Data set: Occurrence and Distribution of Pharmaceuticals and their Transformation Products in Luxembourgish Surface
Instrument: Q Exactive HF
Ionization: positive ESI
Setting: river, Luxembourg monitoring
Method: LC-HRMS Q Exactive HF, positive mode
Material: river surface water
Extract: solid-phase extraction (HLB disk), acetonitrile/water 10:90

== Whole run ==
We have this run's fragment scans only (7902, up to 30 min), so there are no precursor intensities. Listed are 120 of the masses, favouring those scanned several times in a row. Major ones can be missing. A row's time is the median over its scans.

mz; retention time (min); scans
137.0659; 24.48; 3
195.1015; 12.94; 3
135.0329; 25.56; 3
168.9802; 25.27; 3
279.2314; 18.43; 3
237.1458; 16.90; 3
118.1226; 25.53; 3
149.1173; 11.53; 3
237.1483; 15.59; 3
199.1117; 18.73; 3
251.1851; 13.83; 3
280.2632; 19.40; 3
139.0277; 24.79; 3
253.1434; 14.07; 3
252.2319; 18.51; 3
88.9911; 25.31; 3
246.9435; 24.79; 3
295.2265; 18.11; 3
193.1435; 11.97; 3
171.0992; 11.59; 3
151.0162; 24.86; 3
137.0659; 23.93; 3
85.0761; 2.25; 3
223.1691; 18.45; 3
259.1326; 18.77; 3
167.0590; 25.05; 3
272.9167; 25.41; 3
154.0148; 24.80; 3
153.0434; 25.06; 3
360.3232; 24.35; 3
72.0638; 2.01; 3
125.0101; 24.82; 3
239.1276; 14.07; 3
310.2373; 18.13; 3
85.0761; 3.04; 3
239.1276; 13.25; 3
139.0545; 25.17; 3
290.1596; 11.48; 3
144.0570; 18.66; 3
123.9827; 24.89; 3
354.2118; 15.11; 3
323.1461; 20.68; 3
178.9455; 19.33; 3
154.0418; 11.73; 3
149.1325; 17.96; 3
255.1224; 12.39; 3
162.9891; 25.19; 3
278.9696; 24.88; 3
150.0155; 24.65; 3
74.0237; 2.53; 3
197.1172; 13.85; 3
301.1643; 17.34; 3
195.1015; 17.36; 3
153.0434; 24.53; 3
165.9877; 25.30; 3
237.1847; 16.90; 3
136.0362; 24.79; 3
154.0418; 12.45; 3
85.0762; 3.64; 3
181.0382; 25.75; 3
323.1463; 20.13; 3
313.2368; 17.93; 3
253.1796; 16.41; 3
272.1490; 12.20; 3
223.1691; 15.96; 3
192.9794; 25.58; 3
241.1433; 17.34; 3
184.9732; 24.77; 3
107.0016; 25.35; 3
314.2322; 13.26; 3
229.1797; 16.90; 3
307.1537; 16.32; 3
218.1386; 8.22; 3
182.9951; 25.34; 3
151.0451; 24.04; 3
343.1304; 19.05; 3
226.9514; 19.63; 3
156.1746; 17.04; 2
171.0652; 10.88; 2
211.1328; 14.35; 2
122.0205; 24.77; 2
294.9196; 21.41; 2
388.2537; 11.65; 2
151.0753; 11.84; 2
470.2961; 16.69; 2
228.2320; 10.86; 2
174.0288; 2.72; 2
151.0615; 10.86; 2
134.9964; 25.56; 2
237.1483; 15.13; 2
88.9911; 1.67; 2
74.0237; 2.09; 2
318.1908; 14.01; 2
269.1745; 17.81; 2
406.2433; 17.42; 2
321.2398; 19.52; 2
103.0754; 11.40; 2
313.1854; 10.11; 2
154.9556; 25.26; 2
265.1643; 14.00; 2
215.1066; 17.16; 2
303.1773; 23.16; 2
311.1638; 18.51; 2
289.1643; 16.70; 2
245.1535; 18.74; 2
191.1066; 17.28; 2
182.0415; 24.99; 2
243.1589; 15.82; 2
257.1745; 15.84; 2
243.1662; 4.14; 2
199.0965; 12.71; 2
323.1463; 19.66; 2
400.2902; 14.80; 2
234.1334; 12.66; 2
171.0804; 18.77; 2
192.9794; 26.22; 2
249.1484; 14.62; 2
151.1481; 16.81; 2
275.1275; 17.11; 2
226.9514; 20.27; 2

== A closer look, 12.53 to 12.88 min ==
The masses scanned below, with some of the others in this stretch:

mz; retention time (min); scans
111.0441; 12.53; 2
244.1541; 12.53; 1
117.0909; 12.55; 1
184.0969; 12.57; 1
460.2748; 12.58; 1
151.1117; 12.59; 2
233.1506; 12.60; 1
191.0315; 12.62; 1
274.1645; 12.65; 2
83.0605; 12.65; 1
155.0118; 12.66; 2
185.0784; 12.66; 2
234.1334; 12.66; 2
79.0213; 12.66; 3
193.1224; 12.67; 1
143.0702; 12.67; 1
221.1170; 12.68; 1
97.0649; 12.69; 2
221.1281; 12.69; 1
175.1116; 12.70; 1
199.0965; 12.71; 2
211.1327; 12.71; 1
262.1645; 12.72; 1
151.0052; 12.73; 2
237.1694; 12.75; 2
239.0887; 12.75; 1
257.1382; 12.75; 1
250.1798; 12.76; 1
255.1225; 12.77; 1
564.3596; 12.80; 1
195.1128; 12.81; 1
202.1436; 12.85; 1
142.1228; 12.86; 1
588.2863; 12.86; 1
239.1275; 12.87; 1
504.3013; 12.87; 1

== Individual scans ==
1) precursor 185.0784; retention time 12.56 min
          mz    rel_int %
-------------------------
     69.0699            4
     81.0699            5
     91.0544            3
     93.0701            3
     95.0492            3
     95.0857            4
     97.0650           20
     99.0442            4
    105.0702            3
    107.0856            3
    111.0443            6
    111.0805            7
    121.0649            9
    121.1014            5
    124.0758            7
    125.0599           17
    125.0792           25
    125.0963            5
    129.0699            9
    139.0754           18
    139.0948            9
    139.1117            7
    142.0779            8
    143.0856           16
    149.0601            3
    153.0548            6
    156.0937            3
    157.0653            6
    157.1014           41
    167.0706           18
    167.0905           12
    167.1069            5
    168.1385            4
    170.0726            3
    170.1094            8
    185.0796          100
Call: Best ion formula, uncertain: C7H14NaO4+. Another ion of the same compound would help confirm this.

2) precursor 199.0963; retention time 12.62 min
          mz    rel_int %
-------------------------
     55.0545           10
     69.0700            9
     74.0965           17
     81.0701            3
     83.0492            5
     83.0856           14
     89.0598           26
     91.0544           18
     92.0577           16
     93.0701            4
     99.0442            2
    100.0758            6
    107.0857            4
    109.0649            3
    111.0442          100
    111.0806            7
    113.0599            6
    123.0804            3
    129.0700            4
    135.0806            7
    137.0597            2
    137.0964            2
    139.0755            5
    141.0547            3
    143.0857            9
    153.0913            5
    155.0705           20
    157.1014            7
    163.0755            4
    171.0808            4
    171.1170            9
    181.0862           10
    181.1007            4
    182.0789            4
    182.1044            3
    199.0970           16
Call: Ion formula C10H15O4+; adduct and structure open. Confidence 0.99.
Peak formulas, by exact mass:
55.0545 C4H7+
69.0700 C5H9+
83.0492 C5H7O+
83.0856 C6H11+
89.0598 C4H9O2+
91.0544 C7H7+
111.0442 C6H7O2+ (C4H8O2 lost)
111.0806 C7H11O+ (C3H4O3 lost)
113.0599 C6H9O2+ (C4H6O2 lost)
135.0806 C9H11O+ (CH2O2 + H2O lost)
139.0755 C8H11O2+ (C2H4O2 lost)
153.0913 C9H13O2+ (CH2O2 lost)
155.0705 C8H11O3+ (C2H4O lost)
163.0755 C10H11O2+ (2 H2O lost)
181.0862 C10H13O3+ (H2O lost)
199.0970 C10H15O4+ precursor

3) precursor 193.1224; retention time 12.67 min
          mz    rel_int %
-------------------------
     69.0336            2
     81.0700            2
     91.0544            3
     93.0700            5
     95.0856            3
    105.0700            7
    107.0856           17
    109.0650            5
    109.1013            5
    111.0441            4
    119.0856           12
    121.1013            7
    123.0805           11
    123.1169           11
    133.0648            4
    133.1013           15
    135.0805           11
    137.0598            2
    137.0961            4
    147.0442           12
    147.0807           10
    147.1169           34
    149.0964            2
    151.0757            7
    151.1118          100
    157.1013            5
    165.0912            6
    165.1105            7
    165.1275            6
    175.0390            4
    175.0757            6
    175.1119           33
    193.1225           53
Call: Ion formula C12H17O2+; adduct and structure open. Confidence 1.00.
Peak formulas, by exact mass:
93.0700 C7H9+
105.0700 C8H9+ (C4H8O2 lost)
107.0856 C8H11+ (C4H6O2 lost)
109.0650 C7H9O+ (C5H8O lost)
109.1013 C8H13+ (C4H4O2 lost)
119.0856 C9H11+ (C3H6O2 lost)
121.1013 C9H13+ (C3H4O2 lost)
123.0805 C8H11O+ (C4H6O lost)
123.1169 C9H15+ (C3H2O2 lost)
133.0648 C9H9O+ (C3H8O lost)
133.1013 C10H13+ (C2H4O2 lost)
135.0805 C9H11O+ (C3H6O lost)
147.0807 C10H11O+ (C2H6O lost)
147.1169 C11H15+ (CH2O2 lost)
151.0757 C9H11O2+ (C3H6 lost)
151.1118 C10H15O+ (C2H2O lost)
157.1013 C12H13+ (2 H2O lost)
165.0912 C10H13O2+ (C2H4 lost)
165.1275 C11H17O+ (CO lost)
175.1119 C12H15O+ (H2O lost)
193.1225 C12H17O2+ precursor

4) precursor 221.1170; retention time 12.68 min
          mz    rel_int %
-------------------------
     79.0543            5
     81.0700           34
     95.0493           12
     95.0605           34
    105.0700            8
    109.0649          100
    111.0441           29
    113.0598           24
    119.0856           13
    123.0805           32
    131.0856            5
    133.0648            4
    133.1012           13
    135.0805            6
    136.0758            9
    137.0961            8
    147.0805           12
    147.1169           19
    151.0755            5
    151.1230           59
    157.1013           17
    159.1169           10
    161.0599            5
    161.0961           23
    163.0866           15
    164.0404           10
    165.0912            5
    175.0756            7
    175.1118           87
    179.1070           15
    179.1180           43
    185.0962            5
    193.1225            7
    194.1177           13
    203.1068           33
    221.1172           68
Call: Ion formula C13H17O3+; adduct and structure open. Confidence 1.00.
Peak formulas, by exact mass:
79.0543 C6H7+
81.0700 C6H9+
95.0493 C6H7O+
105.0700 C8H9+
109.0649 C7H9O+
111.0441 C6H7O2+
113.0598 C6H9O2+
119.0856 C9H11+
123.0805 C8H11O+ (C5H6O2 lost)
131.0856 C10H11+ (C3H6O3 lost)
133.0648 C9H9O+ (C4H8O2 lost)
133.1012 C10H13+ (C3H4O3 lost)
135.0805 C9H11O+ (C4H6O2 lost)
137.0961 C9H13O+ (C4H4O2 lost)
147.0805 C10H11O+ (C3H6O2 lost)
147.1169 C11H15+ (C2H2O3 lost)
151.0755 C9H11O2+ (C4H6O lost)
157.1013 C12H13+ (CH2O2 + H2O lost)
159.1169 C12H15+ (CH2O3 lost)
161.0599 C10H9O2+ (C3H8O lost)
161.0961 C11H13O+ (C2H4O2 lost)
175.0756 C11H11O2+ (C2H6O lost)
175.1118 C12H15O+ (CH2O2 lost)
179.1070 C11H15O2+ (C2H2O lost)
185.0962 C13H13O+ (2 H2O lost)
193.1225 C12H17O2+ (CO lost)
203.1068 C13H15O2+ (H2O lost)
221.1172 C13H17O3+ precursor

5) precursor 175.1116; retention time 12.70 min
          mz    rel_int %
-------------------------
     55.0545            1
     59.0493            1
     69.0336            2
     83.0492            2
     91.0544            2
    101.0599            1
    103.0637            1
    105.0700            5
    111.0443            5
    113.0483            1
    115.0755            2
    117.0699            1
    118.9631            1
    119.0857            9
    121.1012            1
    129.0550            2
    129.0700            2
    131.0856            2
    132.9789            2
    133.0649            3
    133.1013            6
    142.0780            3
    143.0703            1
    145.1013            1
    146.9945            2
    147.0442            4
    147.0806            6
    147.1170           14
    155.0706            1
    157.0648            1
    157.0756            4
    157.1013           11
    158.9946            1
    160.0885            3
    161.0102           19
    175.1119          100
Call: Ion formula C12H15O+; adduct and structure open. Confidence 1.00.
Peak formulas, by exact mass:
55.0545 C4H7+
59.0493 C3H7O+
69.0336 C4H5O+
83.0492 C5H7O+ (C7H8 lost)
91.0544 C7H7+ (C5H8O lost)
105.0700 C8H9+ (C4H6O lost)
119.0857 C9H11+ (C3H4O lost)
121.1012 C9H13+ (C3H2O lost)
129.0700 C10H9+ (C2H6O lost)
131.0856 C10H11+ (C2H4O lost)
133.0649 C9H9O+ (C3H6 lost)
133.1013 C10H13+ (C2H2O lost)
142.0780 C11H10+•
145.1013 C11H13+ (CH2O lost)
147.0806 C10H11O+ (C2H4 lost)
147.1170 C11H15+ (CO lost)
157.1013 C12H13+ (H2O lost)
160.0885 C11H12O+•
175.1119 C12H15O+ precursor

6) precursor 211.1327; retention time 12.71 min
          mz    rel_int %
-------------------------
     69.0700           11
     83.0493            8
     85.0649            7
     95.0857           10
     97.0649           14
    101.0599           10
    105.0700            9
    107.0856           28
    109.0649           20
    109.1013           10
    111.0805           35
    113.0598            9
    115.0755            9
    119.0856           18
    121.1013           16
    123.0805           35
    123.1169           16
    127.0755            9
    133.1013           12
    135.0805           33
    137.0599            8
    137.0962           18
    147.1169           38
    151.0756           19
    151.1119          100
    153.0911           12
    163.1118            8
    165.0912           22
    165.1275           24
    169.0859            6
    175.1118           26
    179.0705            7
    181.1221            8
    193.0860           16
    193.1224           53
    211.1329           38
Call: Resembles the [M+H]+ spectrum of Methyl jasmonate (CCC=CCC1C(=O)CCC1CC(=O)OC, m/z 225.1485); the precursor differs by -CH2. Likely C12H18O3, observed as [M+H]+. The formula is firmer than the structure.
Peak formulas, by exact mass:
69.0700 C5H9+
83.0493 C5H7O+
85.0649 C5H9O+
95.0857 C7H11+
97.0649 C6H9O+
105.0700 C8H9+
107.0856 C8H11+
109.0649 C7H9O+
109.1013 C8H13+
111.0805 C7H11O+
119.0856 C9H11+ (C3H8O3 lost)
121.1013 C9H13+ (C3H6O3 lost)
123.0805 C8H11O+ (C4H8O2 lost)
123.1169 C9H15+ (C3H4O3 lost)
133.1013 C10H13+ (C2H6O3 lost)
135.0805 C9H11O+ (C3H8O2 lost)
137.0599 C8H9O2+ (C4H10O lost)
137.0962 C9H13O+ (C3H6O2 lost)
147.1169 C11H15+ (CH2O2 + H2O lost)
151.0756 C9H11O2+ (C3H8O lost)
151.1119 C10H15O+ (C2H4O2 lost)
165.0912 C10H13O2+ (C2H6O lost)
165.1275 C11H17O+ (CH2O2 lost)
169.0859 C9H13O3+ (C3H6 lost)
175.1118 C12H15O+ (2 H2O lost)
193.1224 C12H17O2+ (H2O lost)
211.1329 C12H19O3+ precursor

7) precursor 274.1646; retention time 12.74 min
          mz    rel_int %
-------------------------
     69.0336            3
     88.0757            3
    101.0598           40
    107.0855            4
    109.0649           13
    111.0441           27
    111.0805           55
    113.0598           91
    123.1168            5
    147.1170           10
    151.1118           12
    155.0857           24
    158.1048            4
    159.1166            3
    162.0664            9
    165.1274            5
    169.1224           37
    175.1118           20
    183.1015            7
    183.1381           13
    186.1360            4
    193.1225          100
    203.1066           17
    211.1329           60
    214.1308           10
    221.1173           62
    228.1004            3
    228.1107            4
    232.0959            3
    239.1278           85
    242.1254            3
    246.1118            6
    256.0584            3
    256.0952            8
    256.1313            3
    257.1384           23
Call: Ion formula C13H24NO5+; adduct and structure open. Confidence 1.00.
Peak formulas, by exact mass:
101.0598 C5H9O2+
109.0649 C7H9O+
111.0441 C6H7O2+
111.0805 C7H11O+
113.0598 C6H9O2+
123.1168 C9H15+
147.1170 C11H15+
151.1118 C10H15O+
155.0857 C12H11+
165.1274 C11H17O+
169.1224 C10H17O2+
175.1118 C12H15O+
183.1015 C10H15O3+ (C3H9NO2 lost)
183.1381 C11H19O2+ (C2H5NO3 lost)
193.1225 C12H17O2+
203.1066 C13H15O2+
211.1329 C12H19O3+ (CH5NO2 lost)
221.1173 C13H17O3+ (2 H2O + NH3 lost)
239.1278 C13H19O4+ (H2O + NH3 lost)
257.1384 C13H21O5+ (NH3 lost)

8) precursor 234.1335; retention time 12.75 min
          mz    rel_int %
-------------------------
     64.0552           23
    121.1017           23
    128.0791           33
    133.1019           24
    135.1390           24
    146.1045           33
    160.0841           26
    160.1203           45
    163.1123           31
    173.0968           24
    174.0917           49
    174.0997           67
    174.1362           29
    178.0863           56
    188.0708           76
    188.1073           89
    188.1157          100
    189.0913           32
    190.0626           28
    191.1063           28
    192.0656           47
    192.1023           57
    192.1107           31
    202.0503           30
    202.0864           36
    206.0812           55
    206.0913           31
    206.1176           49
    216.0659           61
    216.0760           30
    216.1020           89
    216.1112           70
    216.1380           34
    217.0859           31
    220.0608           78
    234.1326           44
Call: By mass alone: 133.1019 C10H13+, 121.1017 C9H13+.

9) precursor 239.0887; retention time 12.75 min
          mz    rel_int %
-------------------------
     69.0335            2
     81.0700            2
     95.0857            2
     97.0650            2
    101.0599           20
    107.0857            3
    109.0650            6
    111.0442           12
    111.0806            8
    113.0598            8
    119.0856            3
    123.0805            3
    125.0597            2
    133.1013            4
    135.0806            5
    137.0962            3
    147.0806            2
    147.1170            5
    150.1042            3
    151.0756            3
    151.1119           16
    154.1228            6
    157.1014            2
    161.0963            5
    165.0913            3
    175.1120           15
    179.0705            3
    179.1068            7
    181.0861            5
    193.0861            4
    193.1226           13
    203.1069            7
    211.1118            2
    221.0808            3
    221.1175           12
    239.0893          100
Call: Ion formula C10H16NaO5+; adduct and structure open. Another ion of the same compound would help confirm this. Confidence 0.96.
Peak formulas, by exact mass:
69.0335 C4H5O+
81.0700 C6H9+
95.0857 C7H11+
97.0650 C6H9O+
101.0599 C5H9O2+
107.0857 C8H11+
109.0650 C7H9O+
111.0442 C6H7O2+
111.0806 C7H11O+
113.0598 C6H9O2+
119.0856 C9H11+
123.0805 C8H11O+
125.0597 C7H9O2+
135.0806 C9H11O+
137.0962 C9H13O+
147.0806 C10H11O+
151.0756 C9H11O2+
165.0913 C10H13O2+
179.0705 C10H11O3+
181.0861 C10H13O3+
239.0893 C10H16NaO5+ precursor

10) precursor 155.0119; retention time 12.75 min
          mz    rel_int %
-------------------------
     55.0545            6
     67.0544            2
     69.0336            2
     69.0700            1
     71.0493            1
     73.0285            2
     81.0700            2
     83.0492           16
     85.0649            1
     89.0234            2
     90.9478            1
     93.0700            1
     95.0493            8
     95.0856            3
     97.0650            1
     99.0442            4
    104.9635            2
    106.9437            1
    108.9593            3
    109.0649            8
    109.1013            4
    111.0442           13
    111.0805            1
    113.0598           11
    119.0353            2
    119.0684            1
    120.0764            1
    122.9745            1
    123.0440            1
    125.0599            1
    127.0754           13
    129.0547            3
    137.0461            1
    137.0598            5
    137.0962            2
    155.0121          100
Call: Reads as iron adduct ion (FeCH11N2O3+). This scan alone may not settle the call. Confidence 0.95.

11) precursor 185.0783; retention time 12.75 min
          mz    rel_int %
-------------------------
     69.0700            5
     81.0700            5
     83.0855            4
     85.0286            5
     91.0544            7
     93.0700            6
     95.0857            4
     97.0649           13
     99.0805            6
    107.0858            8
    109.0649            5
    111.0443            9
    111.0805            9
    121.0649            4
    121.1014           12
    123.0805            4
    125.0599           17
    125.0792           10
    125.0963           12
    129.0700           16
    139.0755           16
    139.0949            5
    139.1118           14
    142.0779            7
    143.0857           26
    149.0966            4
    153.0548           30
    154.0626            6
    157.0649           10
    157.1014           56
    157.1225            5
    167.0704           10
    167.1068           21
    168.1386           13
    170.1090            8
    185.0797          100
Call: By mass alone: 111.0443 C6H7O2+, 99.0805 C6H11O+, 83.0855 C6H11+, 69.0700 C5H9+.

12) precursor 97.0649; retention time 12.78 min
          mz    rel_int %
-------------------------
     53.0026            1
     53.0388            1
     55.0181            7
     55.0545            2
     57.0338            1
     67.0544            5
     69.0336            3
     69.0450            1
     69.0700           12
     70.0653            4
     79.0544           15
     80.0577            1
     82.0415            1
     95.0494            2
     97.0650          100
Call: Mass differences fit H2O to 79.0544, CO to 69.0700, CH2O to 67.0544, C3H6 to 55.0181. By mass alone: 95.0494 C6H7O+, 79.0544 C6H7+, 69.0700 C5H9+, 69.0450 C3H5N2+, 69.0336 C4H5O+, 67.0544 C5H7+, 55.0545 C4H7+, 55.0181 C3H3O+.

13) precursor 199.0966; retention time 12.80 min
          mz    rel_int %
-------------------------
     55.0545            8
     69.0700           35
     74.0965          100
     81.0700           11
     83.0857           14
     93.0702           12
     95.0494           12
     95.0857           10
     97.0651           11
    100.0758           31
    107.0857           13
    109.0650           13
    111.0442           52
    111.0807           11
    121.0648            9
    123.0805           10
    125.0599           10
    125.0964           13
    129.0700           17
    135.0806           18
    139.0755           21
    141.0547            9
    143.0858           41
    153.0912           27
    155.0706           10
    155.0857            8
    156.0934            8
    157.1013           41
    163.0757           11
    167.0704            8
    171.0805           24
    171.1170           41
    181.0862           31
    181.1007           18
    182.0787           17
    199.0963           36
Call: Ion formula C10H15O4+; adduct and structure open.

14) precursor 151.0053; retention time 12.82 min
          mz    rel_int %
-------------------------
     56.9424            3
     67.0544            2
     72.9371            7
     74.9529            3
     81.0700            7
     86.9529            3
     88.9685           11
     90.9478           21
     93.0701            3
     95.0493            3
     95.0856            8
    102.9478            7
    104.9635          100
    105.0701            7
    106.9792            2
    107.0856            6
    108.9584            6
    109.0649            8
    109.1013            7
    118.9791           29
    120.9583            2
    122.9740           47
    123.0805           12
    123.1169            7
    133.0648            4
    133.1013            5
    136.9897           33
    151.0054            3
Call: Likely inorganic or metal-containing ion. Confidence 0.80.

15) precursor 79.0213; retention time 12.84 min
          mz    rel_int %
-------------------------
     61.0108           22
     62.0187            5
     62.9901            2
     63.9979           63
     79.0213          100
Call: Best structure, with high confidence: Dimethyl sulfoxide, C[S+](C)[O-] (C2H6OS, [M+H]+). Confidence 0.90.
Candidates for C2H6OS [M+H]+, with the chance of each:
90% Dimethyl sulfoxide, C[S+](C)[O-]
10% none of these
Peak formulas, by exact mass:
61.0108 C2H5S+ (H2O lost)
79.0213 C2H7OS+ precursor

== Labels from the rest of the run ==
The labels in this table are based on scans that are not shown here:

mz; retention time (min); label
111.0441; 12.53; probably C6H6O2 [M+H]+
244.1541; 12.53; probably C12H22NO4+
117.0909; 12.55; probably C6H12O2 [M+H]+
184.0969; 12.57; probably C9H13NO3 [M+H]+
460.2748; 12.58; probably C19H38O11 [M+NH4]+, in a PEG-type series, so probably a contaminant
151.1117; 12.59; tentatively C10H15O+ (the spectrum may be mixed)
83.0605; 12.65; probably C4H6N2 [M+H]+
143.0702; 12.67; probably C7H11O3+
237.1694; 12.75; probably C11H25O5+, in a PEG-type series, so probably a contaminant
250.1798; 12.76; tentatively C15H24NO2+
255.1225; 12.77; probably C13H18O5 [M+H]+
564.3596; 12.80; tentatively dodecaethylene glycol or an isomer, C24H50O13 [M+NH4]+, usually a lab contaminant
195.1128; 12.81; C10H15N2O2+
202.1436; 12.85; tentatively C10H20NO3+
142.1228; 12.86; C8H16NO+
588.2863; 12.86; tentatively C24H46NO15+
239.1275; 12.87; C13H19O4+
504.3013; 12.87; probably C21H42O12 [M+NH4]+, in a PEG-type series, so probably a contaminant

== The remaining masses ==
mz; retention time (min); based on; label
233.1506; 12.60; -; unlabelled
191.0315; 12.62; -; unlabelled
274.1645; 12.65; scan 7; C13H24NO5+
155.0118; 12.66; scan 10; probably an iron adduct ion
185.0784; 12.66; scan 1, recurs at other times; tentatively C7H14NaO4+ (perhaps background, or a peak's tail)
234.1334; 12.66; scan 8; unlabelled
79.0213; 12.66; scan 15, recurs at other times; Dimethyl sulfoxide, C2H6OS [M+H]+, usually a lab contaminant (perhaps background, or a peak's tail)
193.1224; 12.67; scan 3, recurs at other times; C12H17O2+ (perhaps background, or a peak's tail)
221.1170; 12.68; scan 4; C13H17O3+
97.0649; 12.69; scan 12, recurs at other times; unlabelled (perhaps background, or a peak's tail)
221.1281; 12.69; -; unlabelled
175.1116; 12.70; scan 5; C12H15O+
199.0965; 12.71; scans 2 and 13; C10H15O4+
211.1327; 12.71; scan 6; probably C12H18O3 [M+H]+
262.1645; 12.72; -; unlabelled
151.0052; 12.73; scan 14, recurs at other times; probably an inorganic or metal-containing ion (perhaps background, or a peak's tail)
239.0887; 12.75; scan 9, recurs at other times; probably C10H16NaO5+ (perhaps background, or a peak's tail)
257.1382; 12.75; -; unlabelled